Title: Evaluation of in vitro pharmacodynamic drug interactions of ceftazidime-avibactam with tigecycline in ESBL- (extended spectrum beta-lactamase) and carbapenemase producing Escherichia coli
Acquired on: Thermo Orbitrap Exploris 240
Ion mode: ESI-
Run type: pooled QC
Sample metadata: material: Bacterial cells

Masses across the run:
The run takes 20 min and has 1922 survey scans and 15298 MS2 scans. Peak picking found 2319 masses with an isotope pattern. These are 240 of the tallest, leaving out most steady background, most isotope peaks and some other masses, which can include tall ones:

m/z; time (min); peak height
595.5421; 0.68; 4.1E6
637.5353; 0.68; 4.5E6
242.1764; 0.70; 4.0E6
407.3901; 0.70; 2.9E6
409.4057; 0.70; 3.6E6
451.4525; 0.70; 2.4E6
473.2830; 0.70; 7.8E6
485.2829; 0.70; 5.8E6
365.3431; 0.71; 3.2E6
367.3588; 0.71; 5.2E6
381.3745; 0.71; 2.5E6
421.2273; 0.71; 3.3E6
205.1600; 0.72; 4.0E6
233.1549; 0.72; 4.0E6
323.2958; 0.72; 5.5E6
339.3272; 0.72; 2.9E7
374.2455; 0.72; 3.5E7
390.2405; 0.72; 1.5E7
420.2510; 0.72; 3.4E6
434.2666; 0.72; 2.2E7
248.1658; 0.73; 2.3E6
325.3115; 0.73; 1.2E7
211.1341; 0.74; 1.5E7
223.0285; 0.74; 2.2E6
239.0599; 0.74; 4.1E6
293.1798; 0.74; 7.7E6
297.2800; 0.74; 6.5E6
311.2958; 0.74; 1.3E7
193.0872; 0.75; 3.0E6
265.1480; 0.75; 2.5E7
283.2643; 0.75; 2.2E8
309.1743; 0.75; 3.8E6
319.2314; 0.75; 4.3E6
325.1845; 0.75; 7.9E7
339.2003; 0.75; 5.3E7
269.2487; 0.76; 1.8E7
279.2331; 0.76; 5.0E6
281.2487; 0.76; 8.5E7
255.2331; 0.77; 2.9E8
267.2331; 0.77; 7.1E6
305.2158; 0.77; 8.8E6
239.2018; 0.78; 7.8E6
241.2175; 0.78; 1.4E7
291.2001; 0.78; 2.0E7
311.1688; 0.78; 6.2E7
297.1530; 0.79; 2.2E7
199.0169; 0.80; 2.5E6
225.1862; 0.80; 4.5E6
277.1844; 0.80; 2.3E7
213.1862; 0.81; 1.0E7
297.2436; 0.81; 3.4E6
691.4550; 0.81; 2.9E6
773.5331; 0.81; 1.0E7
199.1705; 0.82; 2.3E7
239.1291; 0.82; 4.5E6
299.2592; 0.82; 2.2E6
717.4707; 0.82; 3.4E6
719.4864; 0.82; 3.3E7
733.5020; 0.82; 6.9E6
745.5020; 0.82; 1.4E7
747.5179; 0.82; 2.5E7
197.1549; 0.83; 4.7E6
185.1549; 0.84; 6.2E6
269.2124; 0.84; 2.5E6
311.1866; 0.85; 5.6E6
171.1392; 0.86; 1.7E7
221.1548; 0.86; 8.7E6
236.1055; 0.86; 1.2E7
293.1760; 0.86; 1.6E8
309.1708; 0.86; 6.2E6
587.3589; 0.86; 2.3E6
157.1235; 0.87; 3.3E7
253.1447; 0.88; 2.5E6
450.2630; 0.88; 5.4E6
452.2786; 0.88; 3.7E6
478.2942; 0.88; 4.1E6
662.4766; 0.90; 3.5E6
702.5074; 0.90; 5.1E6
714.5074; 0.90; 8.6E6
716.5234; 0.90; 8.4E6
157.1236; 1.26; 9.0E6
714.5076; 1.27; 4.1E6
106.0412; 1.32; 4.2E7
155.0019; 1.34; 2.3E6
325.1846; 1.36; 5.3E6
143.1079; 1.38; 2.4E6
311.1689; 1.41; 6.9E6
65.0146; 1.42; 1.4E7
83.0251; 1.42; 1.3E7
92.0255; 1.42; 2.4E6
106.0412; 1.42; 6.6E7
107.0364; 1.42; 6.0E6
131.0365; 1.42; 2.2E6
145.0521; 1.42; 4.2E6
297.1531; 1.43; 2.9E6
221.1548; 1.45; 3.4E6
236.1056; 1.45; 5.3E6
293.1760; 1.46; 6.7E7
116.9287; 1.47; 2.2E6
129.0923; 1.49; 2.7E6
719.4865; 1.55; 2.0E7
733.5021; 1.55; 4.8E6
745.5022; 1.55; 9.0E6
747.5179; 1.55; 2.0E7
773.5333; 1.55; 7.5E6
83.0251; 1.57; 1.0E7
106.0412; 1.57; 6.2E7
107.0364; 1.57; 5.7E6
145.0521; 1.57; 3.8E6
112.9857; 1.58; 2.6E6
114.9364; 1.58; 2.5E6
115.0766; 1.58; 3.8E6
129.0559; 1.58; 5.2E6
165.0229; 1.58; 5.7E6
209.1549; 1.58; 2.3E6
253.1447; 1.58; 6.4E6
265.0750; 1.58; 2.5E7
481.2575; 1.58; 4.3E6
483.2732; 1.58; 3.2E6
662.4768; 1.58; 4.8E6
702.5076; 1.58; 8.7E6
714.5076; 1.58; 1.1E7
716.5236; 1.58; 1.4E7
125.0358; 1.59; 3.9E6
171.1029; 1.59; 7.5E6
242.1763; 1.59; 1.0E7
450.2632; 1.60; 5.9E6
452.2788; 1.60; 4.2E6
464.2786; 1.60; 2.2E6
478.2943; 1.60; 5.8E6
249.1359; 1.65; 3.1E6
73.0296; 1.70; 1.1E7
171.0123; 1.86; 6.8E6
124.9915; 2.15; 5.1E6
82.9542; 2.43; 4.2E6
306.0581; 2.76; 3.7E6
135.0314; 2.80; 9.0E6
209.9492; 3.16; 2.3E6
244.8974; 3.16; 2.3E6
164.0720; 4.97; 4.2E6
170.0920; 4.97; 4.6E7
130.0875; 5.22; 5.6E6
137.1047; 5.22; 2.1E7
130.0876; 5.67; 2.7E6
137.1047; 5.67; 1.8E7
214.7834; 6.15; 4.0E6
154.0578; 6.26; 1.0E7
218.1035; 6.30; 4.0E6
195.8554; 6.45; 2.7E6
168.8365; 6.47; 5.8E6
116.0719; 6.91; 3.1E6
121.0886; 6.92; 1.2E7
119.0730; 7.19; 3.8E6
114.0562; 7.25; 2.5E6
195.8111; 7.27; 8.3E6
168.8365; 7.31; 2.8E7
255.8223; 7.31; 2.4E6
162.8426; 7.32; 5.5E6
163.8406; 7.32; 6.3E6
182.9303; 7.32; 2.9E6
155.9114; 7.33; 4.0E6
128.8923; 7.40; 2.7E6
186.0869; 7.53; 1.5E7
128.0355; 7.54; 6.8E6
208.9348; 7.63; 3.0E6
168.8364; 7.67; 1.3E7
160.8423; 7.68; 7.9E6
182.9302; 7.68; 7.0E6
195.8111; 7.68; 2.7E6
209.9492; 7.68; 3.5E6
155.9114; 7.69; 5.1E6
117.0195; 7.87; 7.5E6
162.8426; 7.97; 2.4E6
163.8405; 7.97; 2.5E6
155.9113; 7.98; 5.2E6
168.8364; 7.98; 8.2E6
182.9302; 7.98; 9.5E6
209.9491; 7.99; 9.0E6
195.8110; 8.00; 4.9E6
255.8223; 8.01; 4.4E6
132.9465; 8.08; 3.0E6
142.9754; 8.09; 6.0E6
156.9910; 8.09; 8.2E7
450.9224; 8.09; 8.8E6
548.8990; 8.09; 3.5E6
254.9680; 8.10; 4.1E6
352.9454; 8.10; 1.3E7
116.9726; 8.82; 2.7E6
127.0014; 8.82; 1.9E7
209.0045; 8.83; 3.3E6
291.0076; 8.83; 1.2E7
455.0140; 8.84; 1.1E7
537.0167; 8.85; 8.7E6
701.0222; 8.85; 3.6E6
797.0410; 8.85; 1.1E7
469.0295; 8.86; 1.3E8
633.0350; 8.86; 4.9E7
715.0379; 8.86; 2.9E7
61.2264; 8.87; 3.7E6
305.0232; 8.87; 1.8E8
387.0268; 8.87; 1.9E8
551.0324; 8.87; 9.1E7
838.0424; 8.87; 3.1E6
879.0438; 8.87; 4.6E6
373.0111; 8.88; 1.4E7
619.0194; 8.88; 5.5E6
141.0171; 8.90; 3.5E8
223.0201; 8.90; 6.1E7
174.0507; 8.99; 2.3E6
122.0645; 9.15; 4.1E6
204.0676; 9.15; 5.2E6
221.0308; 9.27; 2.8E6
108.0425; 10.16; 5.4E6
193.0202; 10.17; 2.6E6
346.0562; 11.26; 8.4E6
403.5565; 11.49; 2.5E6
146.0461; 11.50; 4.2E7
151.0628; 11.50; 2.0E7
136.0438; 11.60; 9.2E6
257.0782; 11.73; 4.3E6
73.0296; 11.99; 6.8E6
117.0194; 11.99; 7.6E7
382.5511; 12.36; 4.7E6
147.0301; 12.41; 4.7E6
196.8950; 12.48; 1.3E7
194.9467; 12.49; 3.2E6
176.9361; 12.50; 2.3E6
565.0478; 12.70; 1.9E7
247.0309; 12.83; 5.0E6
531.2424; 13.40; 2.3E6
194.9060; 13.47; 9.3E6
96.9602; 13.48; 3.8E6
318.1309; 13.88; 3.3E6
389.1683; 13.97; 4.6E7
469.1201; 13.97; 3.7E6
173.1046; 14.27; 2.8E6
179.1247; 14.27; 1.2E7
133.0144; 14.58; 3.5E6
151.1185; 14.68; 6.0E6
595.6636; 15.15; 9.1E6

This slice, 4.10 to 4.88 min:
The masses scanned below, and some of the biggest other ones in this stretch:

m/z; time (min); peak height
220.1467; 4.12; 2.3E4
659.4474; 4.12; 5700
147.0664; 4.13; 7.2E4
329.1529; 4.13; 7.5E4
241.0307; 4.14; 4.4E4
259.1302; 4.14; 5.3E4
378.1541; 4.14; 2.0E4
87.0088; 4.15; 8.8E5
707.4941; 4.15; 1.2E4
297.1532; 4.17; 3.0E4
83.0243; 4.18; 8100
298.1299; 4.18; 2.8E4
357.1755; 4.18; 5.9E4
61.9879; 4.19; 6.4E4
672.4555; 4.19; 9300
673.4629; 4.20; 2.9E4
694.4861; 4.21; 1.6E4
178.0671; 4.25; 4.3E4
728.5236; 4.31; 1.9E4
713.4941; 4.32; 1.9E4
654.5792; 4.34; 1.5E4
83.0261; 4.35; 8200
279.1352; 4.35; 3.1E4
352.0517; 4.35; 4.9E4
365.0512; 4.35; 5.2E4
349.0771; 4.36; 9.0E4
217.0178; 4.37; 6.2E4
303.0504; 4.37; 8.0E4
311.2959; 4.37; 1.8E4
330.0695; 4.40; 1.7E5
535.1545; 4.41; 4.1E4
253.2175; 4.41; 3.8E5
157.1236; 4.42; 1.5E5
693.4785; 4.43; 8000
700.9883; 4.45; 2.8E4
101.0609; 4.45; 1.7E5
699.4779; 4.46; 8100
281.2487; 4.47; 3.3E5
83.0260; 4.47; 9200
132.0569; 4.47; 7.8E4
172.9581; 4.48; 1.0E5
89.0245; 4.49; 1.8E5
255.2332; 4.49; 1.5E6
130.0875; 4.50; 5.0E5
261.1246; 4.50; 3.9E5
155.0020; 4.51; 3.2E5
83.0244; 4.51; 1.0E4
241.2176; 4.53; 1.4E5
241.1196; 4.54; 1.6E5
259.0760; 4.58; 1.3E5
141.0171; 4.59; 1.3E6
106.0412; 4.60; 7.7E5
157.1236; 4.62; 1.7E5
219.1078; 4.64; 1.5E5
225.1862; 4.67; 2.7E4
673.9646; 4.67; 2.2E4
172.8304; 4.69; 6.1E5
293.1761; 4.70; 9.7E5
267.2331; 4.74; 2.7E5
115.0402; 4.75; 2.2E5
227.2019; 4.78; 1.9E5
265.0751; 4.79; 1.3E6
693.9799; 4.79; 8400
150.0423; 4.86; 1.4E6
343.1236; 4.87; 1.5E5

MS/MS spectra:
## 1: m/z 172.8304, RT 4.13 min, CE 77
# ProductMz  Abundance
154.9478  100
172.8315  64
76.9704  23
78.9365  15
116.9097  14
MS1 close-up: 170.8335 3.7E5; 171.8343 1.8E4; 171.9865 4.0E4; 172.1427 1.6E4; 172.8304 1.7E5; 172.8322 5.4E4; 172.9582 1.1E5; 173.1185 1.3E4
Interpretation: Reads as inorganic or metal-containing ion. The spectrum may be mixed.

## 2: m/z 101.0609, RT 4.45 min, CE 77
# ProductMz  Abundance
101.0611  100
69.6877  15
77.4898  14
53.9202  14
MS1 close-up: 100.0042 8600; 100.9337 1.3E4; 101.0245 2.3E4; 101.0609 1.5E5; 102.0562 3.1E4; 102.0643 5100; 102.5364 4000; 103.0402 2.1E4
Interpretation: The ion is C5H9O2-. A better scan would help confirm this.

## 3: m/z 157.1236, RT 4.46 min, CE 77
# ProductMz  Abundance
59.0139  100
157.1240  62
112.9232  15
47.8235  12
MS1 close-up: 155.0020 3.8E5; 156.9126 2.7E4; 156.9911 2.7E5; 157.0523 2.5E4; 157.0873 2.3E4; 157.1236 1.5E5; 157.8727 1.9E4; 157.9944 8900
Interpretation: C9H17O2-; most likely C9H18O2 as [M-H]-. No structure assigned. The spectrum may be mixed.
Ranked candidates for C9H18O2 [M-H]-: 3-ethyl-3,4-dimethylpentanoic acid, CCC(C)(CC(=O)O)C(C)C (0.04) | 3,5,5-trimethyl-hexanoic acid, CC(CC(=O)O)CC(C)(C)C (0.04) | Heptyl acetate, CCCCCCCOC(C)=O (0.04) | other (0.88)
Annotated peaks: 59.0139: C2H3O2- loss of C7H14 | 157.1240: C9H17O2- precursor

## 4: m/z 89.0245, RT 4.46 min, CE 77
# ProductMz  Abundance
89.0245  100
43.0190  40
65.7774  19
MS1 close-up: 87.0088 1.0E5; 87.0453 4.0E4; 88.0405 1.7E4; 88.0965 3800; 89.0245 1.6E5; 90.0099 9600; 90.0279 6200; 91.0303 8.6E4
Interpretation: The ion is C3H5O3-. A better scan would help confirm this.
Annotated peaks: 43.0190: C2H3O- loss of CH2O2 | 89.0245: C3H5O3- precursor

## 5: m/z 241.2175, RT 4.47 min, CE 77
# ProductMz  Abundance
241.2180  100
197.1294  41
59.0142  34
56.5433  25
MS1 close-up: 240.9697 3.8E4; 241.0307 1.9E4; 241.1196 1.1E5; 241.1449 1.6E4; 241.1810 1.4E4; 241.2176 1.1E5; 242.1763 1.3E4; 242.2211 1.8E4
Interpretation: The ion is C15H29O2-. A better scan would help confirm this. The spectrum may be mixed.

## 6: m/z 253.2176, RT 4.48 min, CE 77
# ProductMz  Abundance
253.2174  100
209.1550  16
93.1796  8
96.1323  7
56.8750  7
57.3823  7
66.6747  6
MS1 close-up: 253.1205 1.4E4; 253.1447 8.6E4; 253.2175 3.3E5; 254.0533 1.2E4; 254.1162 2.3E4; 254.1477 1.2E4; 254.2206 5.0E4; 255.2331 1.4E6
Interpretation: The ion is C16H29O2-. A better scan would help confirm this.

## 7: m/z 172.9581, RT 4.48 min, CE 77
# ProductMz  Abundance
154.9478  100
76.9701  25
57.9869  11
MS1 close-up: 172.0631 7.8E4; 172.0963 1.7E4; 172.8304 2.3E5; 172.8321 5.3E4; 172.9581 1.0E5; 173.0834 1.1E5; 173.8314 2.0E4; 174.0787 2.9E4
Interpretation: Reads as inorganic or metal-containing ion. The spectrum may be mixed.

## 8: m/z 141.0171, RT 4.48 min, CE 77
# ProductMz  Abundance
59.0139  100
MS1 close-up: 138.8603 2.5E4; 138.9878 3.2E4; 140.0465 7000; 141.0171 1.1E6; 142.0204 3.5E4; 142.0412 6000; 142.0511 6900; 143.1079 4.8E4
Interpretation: Tentative composition C4H6NaO4-. Another ion of the same compound would help confirm this.
Annotated peaks: 59.0139: C2H3O2- loss of C2H3NaO2

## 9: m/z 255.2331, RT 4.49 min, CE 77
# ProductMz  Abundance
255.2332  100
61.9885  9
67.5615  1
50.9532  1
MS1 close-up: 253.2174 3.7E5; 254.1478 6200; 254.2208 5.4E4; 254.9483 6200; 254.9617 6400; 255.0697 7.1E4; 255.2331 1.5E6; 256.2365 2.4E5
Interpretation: The ion is C16H31O2-. A better scan would help confirm this.

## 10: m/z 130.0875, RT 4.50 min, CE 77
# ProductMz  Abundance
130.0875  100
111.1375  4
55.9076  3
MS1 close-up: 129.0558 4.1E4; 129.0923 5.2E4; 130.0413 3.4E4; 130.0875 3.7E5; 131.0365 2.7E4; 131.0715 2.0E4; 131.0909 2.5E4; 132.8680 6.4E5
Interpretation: The ion is C6H12NO2-. A better scan would help confirm this.

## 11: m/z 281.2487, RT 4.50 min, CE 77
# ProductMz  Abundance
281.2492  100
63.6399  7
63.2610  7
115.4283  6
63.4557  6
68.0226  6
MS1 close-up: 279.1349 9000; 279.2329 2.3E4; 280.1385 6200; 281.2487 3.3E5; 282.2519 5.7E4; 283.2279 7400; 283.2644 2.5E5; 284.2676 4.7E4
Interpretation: The ion is C18H33O2-. A better scan would help confirm this.

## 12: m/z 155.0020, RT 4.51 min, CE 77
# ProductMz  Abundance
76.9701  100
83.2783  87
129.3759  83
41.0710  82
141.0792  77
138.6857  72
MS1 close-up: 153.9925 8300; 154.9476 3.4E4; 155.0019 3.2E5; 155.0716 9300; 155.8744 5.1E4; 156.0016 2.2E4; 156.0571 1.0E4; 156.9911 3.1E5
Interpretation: Tentative composition C3H7O5S-. A better scan would help confirm this. Much of the strong signal is not assigned to this ion.

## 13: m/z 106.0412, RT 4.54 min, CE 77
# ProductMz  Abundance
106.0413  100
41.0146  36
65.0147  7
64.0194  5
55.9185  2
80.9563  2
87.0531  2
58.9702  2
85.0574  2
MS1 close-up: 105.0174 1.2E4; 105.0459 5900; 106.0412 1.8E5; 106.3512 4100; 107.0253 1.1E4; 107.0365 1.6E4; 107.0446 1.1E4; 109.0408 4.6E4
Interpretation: C5H4N3-; most likely C5H5N3 as [M-H]-. No structure assigned.
Ranked candidates for C5H5N3 [M-H]-: 5-ethynyl-1H-imidazol-2-amine, C#Cc1cnc(N)[nH]1 (0.11) | CC(CC#N)=NC#N (in silico) (0.04) | other (0.85)
Annotated peaks: 64.0194: C4H2N- loss of CH2N2 | 65.0147: C3HN2- loss of C2H3N | 106.0413: C5H4N3- precursor

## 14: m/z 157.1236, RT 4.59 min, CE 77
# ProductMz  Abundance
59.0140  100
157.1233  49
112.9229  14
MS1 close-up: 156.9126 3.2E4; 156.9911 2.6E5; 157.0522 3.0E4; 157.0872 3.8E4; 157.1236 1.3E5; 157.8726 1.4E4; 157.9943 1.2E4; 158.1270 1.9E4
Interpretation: C9H17O2-; most likely C9H18O2 as [M-H]-. No structure assigned.
Ranked candidates for C9H18O2 [M-H]-: 3-ethyl-3,4-dimethylpentanoic acid, CCC(C)(CC(=O)O)C(C)C (0.04) | 3,5,5-trimethyl-hexanoic acid, CC(CC(=O)O)CC(C)(C)C (0.04) | Heptyl acetate, CCCCCCCOC(C)=O (0.04) | other (0.88)
Annotated peaks: 59.0140: C2H3O2- loss of C7H14 | 157.1233: C9H17O2- precursor

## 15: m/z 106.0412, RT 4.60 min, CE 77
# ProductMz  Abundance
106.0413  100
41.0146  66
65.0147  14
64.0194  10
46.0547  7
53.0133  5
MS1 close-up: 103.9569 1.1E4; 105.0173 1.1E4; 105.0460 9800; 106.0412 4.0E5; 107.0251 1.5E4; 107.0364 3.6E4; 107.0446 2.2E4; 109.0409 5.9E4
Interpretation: C5H4N3-; most likely C5H5N3 as [M-H]-. No structure assigned.
Ranked candidates for C5H5N3 [M-H]-: 5-ethynyl-1H-imidazol-2-amine, C#Cc1cnc(N)[nH]1 (0.11) | CC(CC#N)=NC#N (in silico) (0.04) | other (0.85)
Annotated peaks: 64.0194: C4H2N- loss of CH2N2 | 65.0147: C3HN2- loss of C2H3N | 106.0413: C5H4N3- precursor

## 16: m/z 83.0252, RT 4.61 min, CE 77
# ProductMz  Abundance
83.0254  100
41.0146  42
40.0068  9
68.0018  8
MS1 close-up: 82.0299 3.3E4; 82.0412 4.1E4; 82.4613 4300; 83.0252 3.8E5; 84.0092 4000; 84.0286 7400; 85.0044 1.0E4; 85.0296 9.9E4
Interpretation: C3H3N2O-; most likely C3H4N2O as [M-H]-. No structure assigned.
Ranked candidates for C3H4N2O [M-H]-: N-cyanoacetamide, CC(=O)NC#N (0.43) | other (0.57)
Annotated peaks: 68.0018: C2N2O-• | 83.0254: C3H3N2O- precursor

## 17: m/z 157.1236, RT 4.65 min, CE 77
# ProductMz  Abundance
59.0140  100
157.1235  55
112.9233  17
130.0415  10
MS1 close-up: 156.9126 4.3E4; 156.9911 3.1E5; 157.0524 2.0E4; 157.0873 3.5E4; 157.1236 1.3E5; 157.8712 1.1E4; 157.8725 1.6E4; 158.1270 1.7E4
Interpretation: C9H17O2-; most likely C9H18O2 as [M-H]-. No structure assigned.
Ranked candidates for C9H18O2 [M-H]-: 3,5,5-trimethyl-hexanoic acid, CC(CC(=O)O)CC(C)(C)C (0.33) | Heptyl acetate, CCCCCCCOC(C)=O (0.03) | other (0.64)
Annotated peaks: 59.0140: C2H3O2- loss of C7H14 | 157.1235: C9H17O2- precursor

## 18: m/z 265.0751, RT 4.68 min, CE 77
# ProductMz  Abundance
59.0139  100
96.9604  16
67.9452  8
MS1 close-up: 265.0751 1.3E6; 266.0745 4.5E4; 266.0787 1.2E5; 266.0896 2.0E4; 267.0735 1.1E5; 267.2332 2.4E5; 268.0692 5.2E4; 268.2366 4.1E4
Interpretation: Tentative composition C10H17O6S-.
Annotated peaks: 59.0139: C2H3O2- | 96.9604: HO4S-

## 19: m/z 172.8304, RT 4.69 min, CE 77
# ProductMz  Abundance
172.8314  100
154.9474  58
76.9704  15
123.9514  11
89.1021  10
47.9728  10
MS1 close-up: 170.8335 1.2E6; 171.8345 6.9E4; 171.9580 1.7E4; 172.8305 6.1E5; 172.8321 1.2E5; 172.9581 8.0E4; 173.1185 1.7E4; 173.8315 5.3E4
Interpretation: Reads as inorganic or metal-containing ion.

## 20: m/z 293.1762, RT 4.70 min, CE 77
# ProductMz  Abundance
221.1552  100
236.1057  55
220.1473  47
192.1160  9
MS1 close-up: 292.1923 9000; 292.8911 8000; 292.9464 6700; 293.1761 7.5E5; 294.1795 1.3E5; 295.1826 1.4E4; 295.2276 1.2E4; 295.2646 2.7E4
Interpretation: Level 4: C17H25O4-.
Annotated peaks: 220.1473: C14H20O2-• | 221.1552: C14H21O2- loss of C3H4O2 | 236.1057: C13H16O4-•

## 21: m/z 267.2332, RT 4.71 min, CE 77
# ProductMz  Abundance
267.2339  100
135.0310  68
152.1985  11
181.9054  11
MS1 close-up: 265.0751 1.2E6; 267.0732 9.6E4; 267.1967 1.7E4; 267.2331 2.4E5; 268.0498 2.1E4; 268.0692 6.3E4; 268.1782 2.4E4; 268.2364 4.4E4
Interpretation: Tentative composition C17H31O2-.

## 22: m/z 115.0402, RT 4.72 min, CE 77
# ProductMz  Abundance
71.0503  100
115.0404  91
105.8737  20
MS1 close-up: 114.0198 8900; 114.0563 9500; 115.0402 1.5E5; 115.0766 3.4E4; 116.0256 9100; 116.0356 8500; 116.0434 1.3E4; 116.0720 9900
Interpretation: C5H7O3-; most likely C5H8O3 as [M-H]-. No structure assigned. A better scan would help confirm this.
Ranked candidates for C5H8O3 [M-H]-: 4-hydroxypent-2-enoic acid, CC(O)C=CC(=O)O (0.12) | alpha-Ketoisovaleric acid, CC(C)C(=O)C(=O)O (0.07) | 3-hydroxypent-2-enoic acid, CCC(O)=CC(=O)O (0.07) | other (0.74)
Annotated peaks: 71.0503: C4H7O- loss of CO2 | 115.0404: C5H7O3- precursor

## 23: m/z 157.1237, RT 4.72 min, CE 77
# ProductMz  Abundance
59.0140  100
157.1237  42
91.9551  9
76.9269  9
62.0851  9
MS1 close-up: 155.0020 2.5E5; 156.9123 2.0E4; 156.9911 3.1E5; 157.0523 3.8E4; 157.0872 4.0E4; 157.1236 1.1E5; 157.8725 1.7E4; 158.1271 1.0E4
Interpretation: C9H17O2-; most likely C9H18O2 as [M-H]-. No structure assigned. The spectrum may be mixed.
Ranked candidates for C9H18O2 [M-H]-: Heptyl acetate, CCCCCCCOC(C)=O (0.28) | other (0.72)
Annotated peaks: 59.0140: C2H3O2- loss of C7H14 | 157.1237: C9H17O2- precursor

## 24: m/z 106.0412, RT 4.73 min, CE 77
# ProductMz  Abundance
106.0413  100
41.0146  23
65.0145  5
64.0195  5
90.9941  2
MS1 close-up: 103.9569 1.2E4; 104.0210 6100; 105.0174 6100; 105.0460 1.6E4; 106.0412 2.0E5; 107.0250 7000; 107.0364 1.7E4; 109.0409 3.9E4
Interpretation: The ion is C5H4N3-.
Annotated peaks: 64.0195: C4H2N- loss of CH2N2 | 65.0145: C3HN2- loss of C2H3N | 106.0413: C5H4N3- precursor

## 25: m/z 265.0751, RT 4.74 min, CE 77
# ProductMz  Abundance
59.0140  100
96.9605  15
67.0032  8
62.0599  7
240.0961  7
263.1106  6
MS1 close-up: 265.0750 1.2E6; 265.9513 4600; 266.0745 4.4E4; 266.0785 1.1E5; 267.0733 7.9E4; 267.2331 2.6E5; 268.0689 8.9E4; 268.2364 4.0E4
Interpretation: Tentative composition C10H17O6S-.
Annotated peaks: 59.0140: C2H3O2- | 96.9605: HO4S-

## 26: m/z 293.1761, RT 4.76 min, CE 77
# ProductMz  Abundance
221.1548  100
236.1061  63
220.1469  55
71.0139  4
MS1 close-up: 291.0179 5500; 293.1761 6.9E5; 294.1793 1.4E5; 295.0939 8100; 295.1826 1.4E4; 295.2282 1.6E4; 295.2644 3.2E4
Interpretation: C17H25O4-; most likely C17H26O4 as [M-H]-. No structure assigned.
Ranked candidates for C17H26O4 [M-H]-: CC(C)(C)C1=CC(O)(CCC(=O)O)C=C(C(C)(C)C)C1=O (0.37) | CCOC(=O)C1=CC(O)(C(C)(C)C)C(=O)C(C(C)(C)C)=C1 (0.04) | (3,5-ditert-butyl-4-hydroxyphenyl) 3-hydroxypropanoate, CC(C)(C)c1cc(OC(=O)CCO)cc(C(C)(C)C)c1O (0.04) | other (0.55)
Annotated peaks: 71.0139: C3H3O2- | 220.1469: C14H20O2-• | 221.1548: C14H21O2- loss of C3H4O2 | 236.1061: C13H16O4-•

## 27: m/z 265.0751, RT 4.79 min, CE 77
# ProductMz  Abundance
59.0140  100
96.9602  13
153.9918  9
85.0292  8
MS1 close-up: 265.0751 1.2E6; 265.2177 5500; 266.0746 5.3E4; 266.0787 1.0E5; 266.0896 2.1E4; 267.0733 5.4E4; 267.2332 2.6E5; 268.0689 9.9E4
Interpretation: C10H17O6S-; most likely C10H18O6S as [M-H]-. No structure assigned. A better scan would help confirm this.
Annotated peaks: 59.0140: C2H3O2- | 85.0292: C4H5O2- | 96.9602: HO4S-

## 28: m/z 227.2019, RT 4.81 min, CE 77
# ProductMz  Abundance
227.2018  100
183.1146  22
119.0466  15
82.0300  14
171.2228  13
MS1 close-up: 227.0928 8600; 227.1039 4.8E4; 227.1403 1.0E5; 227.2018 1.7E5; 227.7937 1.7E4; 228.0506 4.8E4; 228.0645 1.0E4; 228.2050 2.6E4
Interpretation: The ion is C14H27O2-. The spectrum may be mixed.

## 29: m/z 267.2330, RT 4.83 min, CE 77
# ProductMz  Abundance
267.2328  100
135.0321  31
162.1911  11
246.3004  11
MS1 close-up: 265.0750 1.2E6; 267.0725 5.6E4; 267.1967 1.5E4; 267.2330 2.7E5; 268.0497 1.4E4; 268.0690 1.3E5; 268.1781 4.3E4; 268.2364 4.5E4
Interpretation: Tentative composition C17H31O2-.

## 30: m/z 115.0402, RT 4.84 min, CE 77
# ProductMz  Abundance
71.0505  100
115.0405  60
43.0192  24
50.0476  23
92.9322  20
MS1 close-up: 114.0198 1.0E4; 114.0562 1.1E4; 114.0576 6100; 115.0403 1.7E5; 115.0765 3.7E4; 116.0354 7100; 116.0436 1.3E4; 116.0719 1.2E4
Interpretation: C5H7O3-; most likely C5H8O3 as [M-H]-. No structure assigned.
Ranked candidates for C5H8O3 [M-H]-: 3-(hydroxymethyl)but-3-enoic acid, C=C(CO)CC(=O)O (in silico) (0.07) | 4-hydroxypent-2-enoic acid, CC(O)C=CC(=O)O (0.07) | 2-methyl-4-oxobutanoic acid, CC(CC=O)C(=O)O (0.04) | other (0.82)
Annotated peaks: 43.0192: C2H3O- loss of C3H4O2 | 71.0505: C4H7O- loss of CO2 | 115.0405: C5H7O3- precursor

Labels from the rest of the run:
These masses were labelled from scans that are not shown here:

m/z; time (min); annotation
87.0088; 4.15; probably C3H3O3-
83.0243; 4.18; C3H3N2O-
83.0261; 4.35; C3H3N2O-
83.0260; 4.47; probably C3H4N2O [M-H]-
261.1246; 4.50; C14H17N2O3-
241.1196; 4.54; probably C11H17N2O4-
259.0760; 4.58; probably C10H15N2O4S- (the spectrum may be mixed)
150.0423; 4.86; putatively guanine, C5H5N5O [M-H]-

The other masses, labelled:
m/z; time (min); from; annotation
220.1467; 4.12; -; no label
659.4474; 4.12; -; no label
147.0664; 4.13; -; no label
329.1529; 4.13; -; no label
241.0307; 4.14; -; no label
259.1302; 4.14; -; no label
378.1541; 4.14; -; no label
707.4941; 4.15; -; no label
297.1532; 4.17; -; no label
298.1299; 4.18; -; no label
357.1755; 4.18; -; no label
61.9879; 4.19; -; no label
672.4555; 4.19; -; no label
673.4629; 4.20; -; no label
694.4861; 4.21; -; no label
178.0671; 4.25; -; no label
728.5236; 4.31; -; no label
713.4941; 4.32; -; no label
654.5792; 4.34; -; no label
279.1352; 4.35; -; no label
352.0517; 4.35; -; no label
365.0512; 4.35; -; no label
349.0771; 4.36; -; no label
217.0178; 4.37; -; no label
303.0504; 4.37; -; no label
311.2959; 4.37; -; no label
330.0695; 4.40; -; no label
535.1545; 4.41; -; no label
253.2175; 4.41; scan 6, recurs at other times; probably C16H29O2- (perhaps background, or a peak's tail)
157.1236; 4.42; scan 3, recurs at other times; probably C9H18O2 [M-H]- (the spectrum may be mixed) (perhaps background, or a peak's tail)
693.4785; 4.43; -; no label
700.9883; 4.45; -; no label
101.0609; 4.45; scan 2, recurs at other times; probably C5H9O2- (perhaps background, or a peak's tail)
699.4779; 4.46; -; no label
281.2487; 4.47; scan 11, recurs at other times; probably C18H33O2- (perhaps background, or a peak's tail)
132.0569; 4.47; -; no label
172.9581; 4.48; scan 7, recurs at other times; probably an inorganic or metal-containing ion (perhaps background, or a peak's tail)
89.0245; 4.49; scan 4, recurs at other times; probably C3H5O3- (perhaps background, or a peak's tail)
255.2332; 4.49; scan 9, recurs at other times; probably C16H31O2- (perhaps background, or a peak's tail)
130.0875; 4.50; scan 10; probably C6H12NO2-
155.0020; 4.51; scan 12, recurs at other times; tentatively C3H7O5S- (the spectrum may be mixed) (perhaps background, or a peak's tail)
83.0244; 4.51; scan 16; probably C3H4N2O [M-H]-
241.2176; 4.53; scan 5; probably C15H29O2- (the spectrum may be mixed)
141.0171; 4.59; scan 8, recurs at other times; tentatively C4H6NaO4- (perhaps background, or a peak's tail)
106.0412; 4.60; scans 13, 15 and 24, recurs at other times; probably C5H5N3 [M-H]- (perhaps background, or a peak's tail)
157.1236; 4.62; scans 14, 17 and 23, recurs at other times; probably C9H18O2 [M-H]- (perhaps background, or a peak's tail)
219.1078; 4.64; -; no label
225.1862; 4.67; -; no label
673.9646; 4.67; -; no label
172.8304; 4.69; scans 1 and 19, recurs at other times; probably an inorganic or metal-containing ion (perhaps background, or a peak's tail)
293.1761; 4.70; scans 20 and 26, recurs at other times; probably C17H26O4 [M-H]- (perhaps background, or a peak's tail)
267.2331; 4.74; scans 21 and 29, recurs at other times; tentatively C17H31O2- (perhaps background, or a peak's tail)
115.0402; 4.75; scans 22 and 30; probably C5H8O3 [M-H]-
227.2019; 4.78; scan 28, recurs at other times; probably C14H27O2- (the spectrum may be mixed) (perhaps background, or a peak's tail)
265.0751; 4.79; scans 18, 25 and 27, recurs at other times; probably C10H18O6S [M-H]- (perhaps background, or a peak's tail)
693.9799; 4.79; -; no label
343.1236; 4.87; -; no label